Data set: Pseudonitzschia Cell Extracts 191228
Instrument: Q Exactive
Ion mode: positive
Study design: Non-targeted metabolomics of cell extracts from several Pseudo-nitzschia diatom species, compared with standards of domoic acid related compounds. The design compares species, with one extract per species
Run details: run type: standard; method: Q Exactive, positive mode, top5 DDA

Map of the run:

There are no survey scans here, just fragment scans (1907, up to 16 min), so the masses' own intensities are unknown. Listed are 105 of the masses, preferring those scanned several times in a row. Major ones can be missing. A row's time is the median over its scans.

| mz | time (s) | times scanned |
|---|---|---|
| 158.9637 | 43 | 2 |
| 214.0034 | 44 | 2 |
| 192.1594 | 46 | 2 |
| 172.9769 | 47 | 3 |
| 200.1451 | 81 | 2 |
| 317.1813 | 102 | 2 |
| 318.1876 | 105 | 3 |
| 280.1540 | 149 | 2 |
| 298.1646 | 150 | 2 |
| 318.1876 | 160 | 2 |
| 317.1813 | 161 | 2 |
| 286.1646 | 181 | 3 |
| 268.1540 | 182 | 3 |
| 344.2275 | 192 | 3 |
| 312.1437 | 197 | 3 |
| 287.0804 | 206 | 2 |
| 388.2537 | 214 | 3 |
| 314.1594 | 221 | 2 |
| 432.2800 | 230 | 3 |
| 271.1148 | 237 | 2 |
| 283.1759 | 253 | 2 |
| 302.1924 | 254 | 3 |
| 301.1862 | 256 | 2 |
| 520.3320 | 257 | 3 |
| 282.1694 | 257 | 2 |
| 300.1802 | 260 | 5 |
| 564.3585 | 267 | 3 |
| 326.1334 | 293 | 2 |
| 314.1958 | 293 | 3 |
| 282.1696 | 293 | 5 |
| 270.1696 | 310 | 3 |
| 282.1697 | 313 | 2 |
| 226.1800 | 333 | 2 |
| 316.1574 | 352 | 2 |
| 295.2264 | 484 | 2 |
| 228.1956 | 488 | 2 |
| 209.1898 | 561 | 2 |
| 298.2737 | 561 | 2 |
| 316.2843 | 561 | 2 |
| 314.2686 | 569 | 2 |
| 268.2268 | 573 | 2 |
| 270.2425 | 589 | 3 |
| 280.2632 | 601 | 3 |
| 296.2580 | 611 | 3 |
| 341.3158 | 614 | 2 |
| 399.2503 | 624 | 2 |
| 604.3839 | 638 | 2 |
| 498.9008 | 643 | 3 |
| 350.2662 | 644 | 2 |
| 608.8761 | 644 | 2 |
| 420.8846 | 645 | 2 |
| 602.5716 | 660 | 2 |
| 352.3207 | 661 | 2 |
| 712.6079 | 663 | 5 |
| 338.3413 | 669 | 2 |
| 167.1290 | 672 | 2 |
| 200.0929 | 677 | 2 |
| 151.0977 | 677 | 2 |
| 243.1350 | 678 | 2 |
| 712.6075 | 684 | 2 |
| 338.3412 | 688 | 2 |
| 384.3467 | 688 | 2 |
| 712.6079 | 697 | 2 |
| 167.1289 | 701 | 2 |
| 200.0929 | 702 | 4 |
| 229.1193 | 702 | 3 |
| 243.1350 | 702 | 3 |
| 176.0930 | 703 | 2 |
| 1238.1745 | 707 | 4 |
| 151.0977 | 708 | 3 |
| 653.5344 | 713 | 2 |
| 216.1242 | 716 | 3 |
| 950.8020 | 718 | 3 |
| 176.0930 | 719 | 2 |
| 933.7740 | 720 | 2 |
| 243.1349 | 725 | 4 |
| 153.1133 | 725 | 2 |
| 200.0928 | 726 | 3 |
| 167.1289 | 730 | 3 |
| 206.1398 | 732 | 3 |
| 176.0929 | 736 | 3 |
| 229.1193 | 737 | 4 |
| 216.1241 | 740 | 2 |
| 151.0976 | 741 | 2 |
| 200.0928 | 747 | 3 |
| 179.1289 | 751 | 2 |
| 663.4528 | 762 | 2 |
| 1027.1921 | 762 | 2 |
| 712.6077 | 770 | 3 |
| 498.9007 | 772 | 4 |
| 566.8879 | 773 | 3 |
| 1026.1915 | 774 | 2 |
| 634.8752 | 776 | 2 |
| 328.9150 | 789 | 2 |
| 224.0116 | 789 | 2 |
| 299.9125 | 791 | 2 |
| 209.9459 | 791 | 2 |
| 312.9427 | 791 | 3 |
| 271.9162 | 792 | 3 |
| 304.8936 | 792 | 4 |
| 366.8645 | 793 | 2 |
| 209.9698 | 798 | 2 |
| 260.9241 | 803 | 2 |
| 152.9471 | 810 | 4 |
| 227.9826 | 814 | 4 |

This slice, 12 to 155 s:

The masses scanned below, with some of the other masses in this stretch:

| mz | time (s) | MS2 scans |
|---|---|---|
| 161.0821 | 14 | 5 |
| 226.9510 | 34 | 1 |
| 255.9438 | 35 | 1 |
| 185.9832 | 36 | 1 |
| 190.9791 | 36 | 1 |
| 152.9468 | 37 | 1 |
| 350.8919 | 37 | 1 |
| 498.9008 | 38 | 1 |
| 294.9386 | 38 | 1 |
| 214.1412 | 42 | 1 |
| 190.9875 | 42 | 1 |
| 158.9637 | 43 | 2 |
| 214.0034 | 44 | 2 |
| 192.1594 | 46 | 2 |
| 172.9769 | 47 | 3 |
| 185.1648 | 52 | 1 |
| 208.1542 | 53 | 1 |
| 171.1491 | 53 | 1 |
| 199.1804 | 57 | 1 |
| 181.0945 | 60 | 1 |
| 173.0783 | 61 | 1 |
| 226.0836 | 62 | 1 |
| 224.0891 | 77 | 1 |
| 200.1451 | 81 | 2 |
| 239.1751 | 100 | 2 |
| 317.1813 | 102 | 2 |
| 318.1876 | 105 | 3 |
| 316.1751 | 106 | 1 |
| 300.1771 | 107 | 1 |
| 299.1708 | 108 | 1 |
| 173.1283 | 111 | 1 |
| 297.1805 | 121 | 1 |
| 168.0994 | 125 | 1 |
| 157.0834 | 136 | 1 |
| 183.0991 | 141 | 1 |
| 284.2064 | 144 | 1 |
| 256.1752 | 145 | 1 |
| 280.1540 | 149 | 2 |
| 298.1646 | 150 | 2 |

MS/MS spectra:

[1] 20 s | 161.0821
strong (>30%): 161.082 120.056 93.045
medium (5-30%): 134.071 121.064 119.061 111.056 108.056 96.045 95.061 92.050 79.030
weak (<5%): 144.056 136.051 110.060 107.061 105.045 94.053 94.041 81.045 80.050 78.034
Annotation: Composition C8H9N4+; not identified further. (p = 1.00).
Fragment ions:
79.030: C4H3N2+ loss of C4H6N2
92.050: C6H6N+ loss of C2H3N3
93.045: C5H5N2+ loss of C3H4N2
95.061: C5H7N2+ loss of C3H2N2
107.061: C6H7N2+ loss of C2H2N2
108.056: C5H6N3+ loss of C3H3N
119.061: C7H7N2+ loss of CH2N2
120.056: C6H6N3+ loss of C2H3N
121.064: C6H7N3+•
134.071: C7H8N3+ loss of HCN
161.082: C8H9N4+ (precursor)

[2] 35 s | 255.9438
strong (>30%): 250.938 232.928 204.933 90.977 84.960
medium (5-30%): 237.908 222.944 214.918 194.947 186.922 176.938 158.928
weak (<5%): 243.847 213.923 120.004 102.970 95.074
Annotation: Likely inorganic or metal-containing ion. (p = 0.80)

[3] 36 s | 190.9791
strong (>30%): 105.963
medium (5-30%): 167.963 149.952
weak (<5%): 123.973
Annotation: Likely inorganic or metal-containing ion. (p = 0.80)

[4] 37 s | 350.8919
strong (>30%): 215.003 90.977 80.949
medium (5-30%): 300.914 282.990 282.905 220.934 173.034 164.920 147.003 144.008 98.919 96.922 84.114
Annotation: Likely inorganic or metal-containing ion. (p = 0.65)

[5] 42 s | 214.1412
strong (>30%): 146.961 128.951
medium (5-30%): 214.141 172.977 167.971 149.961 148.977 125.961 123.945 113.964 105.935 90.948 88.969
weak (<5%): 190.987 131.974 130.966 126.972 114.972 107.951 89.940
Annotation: Composition C9H21NNaO3+; not identified further. This ion alone may not settle the call. Some main peaks are unassigned, so the spectrum may be mixed.

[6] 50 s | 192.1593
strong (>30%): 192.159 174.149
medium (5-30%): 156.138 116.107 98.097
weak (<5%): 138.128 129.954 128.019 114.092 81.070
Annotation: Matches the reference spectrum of Triisopropanolamine. Formula C9H21NO3, ion [M+H]+, structure OC(C)CN(CC(C)O)CC(C)O. A positional isomer or stereoisomer could give the same spectrum.
Fragment ions:
81.070: C6H9+
98.097: C6H12N+
114.092: C6H12NO+
116.107: C6H14NO+ loss of C3H8O2
138.128: C9H16N+ loss of 3 H2O
156.138: C9H18NO+ loss of 2 H2O
174.149: C9H20NO2+ loss of H2O
192.159: C9H22NO3+ (precursor)

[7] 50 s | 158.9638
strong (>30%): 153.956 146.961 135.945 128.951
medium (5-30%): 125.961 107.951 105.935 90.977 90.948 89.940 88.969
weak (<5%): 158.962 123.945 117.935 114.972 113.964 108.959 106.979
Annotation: Likely salt cluster ion. (p = 0.80)

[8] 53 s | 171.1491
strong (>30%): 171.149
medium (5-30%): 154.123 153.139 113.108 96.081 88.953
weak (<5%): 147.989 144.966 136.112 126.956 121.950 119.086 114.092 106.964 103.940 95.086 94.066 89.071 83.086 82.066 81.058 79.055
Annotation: C9H19N2O+; most likely C9H18N2O as [M+H]+. No structure assigned. (p = 0.84).
Fragment ions:
79.055: C6H7+
82.066: C5H8N+ loss of C4H11NO
83.086: C6H11+ loss of C3H8N2O
89.071: C3H9N2O+ loss of C6H10
94.066: C6H8N+
95.086: C7H11+ loss of C2H8N2O
96.081: C6H10N+ loss of C3H9NO
113.108: C6H13N2+ loss of C3H6O
114.092: C6H12NO+ loss of C3H7N
136.112: C9H14N+ loss of H2O + NH3
153.139: C9H17N2+ loss of H2O
154.123: C9H16NO+ loss of NH3
171.149: C9H19N2O+ (precursor)

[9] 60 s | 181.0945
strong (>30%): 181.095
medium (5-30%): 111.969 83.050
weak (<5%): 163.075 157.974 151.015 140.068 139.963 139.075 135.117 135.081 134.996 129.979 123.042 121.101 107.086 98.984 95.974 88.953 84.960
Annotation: Formula: undetermined. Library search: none.

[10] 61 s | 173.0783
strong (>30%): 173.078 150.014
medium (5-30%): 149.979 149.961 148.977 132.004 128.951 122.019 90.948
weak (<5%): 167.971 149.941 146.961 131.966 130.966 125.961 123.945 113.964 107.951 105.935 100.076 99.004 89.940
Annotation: Ion formula probably C6H14NaO4+. A better scan would help confirm this.

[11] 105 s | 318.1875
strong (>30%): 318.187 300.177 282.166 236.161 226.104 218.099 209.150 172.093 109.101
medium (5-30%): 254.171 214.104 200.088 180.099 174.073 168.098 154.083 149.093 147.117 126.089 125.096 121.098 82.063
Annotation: Neutral losses: H2O to 300.177, 2 H2O to 282.166, CH2O2 + H2O to 254.171. Formula: undetermined. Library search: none.

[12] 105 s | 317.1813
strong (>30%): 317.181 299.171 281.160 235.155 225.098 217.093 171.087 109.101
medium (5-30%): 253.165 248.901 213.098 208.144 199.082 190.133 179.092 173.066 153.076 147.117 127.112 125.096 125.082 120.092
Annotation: Ion formula probably C13H25N4O5+. The call may need more than this one scan. (p = 0.69).
Fragment ions:
109.101: C8H13+
125.082: C5H9N4+
125.096: C8H13O+
127.112: C8H15O+
147.117: C11H15+
171.087: C6H11N4O2+
179.092: C7H15O5+
199.082: C7H11N4O3+
208.144: C11H18N3O+
213.098: C8H13N4O3+
217.093: C7H13N4O4+
235.155: C11H23O5+ loss of C2H2N4
317.181: C13H25N4O5+ (precursor)

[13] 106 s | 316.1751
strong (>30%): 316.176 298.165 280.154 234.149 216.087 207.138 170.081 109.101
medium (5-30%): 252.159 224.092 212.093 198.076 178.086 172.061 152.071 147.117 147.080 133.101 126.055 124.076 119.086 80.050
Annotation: C15H26NO6+; most likely C15H25NO6 as [M+H]+. No structure assigned. (p = 0.94).
Fragment ions:
80.050: C5H6N+
109.101: C8H13+
119.086: C9H11+
124.076: C7H10NO+
126.055: C6H8NO2+
133.101: C10H13+
147.080: C10H11O+
147.117: C11H15+
152.071: C8H10NO2+
170.081: C8H12NO3+
172.061: C7H10NO4+
198.076: C9H12NO4+
207.138: C13H19O2+
212.093: C10H14NO4+
216.087: C9H14NO5+
234.149: C14H20NO2+
252.159: C14H22NO3+ loss of CH2O2 + H2O
280.154: C15H22NO4+ loss of 2 H2O
298.165: C15H24NO5+ loss of H2O
316.176: C15H26NO6+ (precursor)

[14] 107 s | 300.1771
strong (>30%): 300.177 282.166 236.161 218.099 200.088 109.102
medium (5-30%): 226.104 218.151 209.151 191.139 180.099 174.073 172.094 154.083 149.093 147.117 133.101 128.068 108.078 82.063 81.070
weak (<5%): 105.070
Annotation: Neutral losses: H2O to 282.166, CH2O2 + H2O to 236.161. Formula: undetermined. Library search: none.

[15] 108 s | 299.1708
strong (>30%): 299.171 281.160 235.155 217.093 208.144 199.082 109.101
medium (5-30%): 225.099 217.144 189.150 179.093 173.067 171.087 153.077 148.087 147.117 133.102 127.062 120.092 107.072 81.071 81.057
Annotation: Neutral losses: H2O to 281.160, CH2O2 + H2O to 235.155. Formula: undetermined. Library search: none.

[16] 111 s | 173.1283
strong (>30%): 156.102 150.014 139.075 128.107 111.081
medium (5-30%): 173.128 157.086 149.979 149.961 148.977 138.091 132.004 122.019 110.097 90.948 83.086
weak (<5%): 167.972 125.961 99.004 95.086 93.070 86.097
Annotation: Ion formula probably C8H17N2O2+. The call may need more than this one scan. (p = 0.79).
Fragment ions:
83.086: C6H11+ loss of C2H6N2O2
86.097: C5H12N+ loss of C3H5NO2
110.097: C7H12N+ loss of CH5NO2
111.081: C7H11O+ loss of CH6N2O
128.107: C7H14NO+ loss of CH3NO
138.091: C8H12NO+ loss of H2O + NH3
156.102: C8H14NO2+ loss of NH3
173.128: C8H17N2O2+ (precursor)

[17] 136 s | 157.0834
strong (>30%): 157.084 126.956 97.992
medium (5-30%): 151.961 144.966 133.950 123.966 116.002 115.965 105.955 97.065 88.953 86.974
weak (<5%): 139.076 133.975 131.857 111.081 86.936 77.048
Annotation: Formula: undetermined. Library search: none.

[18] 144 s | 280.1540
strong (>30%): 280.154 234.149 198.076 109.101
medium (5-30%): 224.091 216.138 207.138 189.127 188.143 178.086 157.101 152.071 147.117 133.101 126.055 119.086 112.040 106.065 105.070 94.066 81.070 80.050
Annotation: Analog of Dainic Acid A (CC(C)=CCC=C(C)C1CNC(C(=O)O)C1CC(=O)O); mass difference -2.0157, -H2. Formula C15H21NO4, [M+H]+. Treat the relationship as a lead only.
Fragment ions:
80.050: C5H6N+
81.070: C6H9+
105.070: C8H9+
106.065: C7H8N+
109.101: C8H13+
126.055: C6H8NO2+
133.101: C10H13+
147.117: C11H15+
152.071: C8H10NO2+
157.101: C12H13+
178.086: C10H12NO2+
188.143: C13H18N+ loss of C2H4O4
189.127: C13H17O+ loss of C2H5NO3
198.076: C9H12NO4+ loss of C6H10
207.138: C13H19O2+ loss of C2H3NO2
216.138: C14H18NO+ loss of CH2O2 + H2O
224.091: C11H14NO4+ loss of C4H8
234.149: C14H20NO2+ loss of CH2O2
280.154: C15H22NO4+ (precursor)

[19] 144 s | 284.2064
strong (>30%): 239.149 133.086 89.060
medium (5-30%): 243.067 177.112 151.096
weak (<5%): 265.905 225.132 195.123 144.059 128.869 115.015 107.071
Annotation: Tentatively 3,6,9,12,15-Pentaoxaheptadecan-1-ol, CCOCCOCCOCCOCCOCCO (C12H26O6, [M+NH4]+). (p = 0.54). Likely class: Organooxygen compounds.
Possible structures for C12H26O6 [M+NH4]+ (probability):
3,6,9,12,15-Pentaoxaheptadecan-1-ol, CCOCCOCCOCCOCCOCCO: 54%
other: 46%
Fragment ions:
89.060: C4H9O2+
107.071: C4H11O3+
133.086: C6H13O3+
151.096: C6H15O4+
239.149: C10H23O6+ loss of C2H7N

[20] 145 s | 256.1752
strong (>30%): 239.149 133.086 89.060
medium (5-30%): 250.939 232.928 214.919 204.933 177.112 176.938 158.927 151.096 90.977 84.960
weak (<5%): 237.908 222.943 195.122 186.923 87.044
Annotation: [M+NH4]+ of C10H22O6, probably pentaethylene glycol, OCCOCCOCCOCCOCCO. (p = 0.82). Likely class: Organooxygen compounds.
Possible structures for C10H22O6 [M+NH4]+ (probability):
pentaethylene glycol, OCCOCCOCCOCCOCCO: 82%
other: 18%
Fragment ions:
89.060: C4H9O2+ (piece *CCOCCO)
133.086: C6H13O3+ (piece *CCOCCOCCO)
151.096: C6H15O4+ (piece *OCCOCCOCCO)
177.112: C8H17O4+ (piece *CCOCCOCCOCCO)
195.122: C8H19O5+ (piece *OCCOCCOCCOCCO)
239.149: C10H23O6+ loss of NH3

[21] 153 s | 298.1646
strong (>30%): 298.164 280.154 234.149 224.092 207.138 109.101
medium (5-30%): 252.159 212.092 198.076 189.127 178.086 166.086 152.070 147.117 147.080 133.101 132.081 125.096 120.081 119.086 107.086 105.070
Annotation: C15H24NO5+; most likely C15H23NO5 as [M+H]+. No structure assigned. (p = 0.96).
Fragment ions:
105.070: C8H9+
107.086: C8H11+
109.101: C8H13+
119.086: C9H11+
120.081: C8H10N+
125.096: C8H13O+
132.081: C9H10N+
133.101: C10H13+
147.080: C10H11O+
147.117: C11H15+
152.070: C8H10NO2+
166.086: C9H12NO2+
178.086: C10H12NO2+
189.127: C13H17O+
198.076: C9H12NO4+
207.138: C13H19O2+ loss of C2H5NO3
212.092: C10H14NO4+ loss of C5H10O
224.092: C11H14NO4+ loss of C4H10O
234.149: C14H20NO2+ loss of CH2O2 + H2O
252.159: C14H22NO3+ loss of CH2O2
280.154: C15H22NO4+ loss of H2O
298.164: C15H24NO5+ (precursor)

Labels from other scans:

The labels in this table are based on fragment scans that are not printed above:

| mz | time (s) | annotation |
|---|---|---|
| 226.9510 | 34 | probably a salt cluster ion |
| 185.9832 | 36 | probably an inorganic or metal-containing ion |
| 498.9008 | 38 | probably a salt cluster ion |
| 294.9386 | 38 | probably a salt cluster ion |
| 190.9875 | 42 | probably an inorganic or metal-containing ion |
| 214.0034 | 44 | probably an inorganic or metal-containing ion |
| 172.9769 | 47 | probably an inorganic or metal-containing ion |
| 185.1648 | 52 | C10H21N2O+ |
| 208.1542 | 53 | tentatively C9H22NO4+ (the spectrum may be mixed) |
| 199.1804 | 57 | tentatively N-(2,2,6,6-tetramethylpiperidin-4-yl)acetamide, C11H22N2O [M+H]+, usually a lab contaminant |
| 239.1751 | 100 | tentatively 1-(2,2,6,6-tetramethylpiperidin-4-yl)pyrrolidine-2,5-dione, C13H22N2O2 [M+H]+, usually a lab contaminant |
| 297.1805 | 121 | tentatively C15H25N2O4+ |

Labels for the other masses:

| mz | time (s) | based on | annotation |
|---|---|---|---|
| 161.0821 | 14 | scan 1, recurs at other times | C8H9N4+ (perhaps background, or a peak's tail) |
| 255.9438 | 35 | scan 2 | probably an inorganic or metal-containing ion |
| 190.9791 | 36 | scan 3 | probably an inorganic or metal-containing ion |
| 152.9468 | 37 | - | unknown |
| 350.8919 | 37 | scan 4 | probably an inorganic or metal-containing ion |
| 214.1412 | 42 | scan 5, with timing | probably [M+Na]+ of the molecule that gives 192.1594 (putatively Triisopropanolamine), usually a lab contaminant |
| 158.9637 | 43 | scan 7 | probably a salt cluster ion |
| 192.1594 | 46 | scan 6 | putatively Triisopropanolamine, C9H21NO3 [M+H]+, usually a lab contaminant |
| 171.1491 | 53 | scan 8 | probably C9H18N2O [M+H]+ |
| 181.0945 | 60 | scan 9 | unknown |
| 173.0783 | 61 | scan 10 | tentatively C6H14NaO4+ |
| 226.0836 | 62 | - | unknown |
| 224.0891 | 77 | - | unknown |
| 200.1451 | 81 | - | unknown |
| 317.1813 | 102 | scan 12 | tentatively C13H25N4O5+ |
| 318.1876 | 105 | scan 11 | unknown |
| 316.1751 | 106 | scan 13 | probably C15H25NO6 [M+H]+ |
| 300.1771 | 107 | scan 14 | unknown |
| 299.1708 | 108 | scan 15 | unknown |
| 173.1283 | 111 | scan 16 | tentatively C8H17N2O2+ |
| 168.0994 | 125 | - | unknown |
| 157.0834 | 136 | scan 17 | unknown |
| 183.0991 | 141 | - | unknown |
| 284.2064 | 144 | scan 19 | tentatively 3,6,9,12,15-Pentaoxaheptadecan-1-ol, C12H26O6 [M+NH4]+, usually a lab contaminant |
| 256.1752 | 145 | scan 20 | likely pentaethylene glycol, C10H22O6 [M+NH4]+, usually a lab contaminant |
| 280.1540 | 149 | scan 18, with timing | probably [M+H-H2O]+ of the molecule that gives 298.1646 (C15H23NO5) |
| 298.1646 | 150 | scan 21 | probably C15H23NO5 [M+H]+ |

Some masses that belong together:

- At 46 s, 2 masses probably come from one molecule, putatively Triisopropanolamine (C9H21NO3), usually a lab contaminant: 192.1594 [M+H]+ and 214.1412 [M+Na]+.
- At 150 s, 2 masses probably come from one molecule, C15H23NO5: 298.1646 [M+H]+ and 280.1540 [M+H-H2O]+.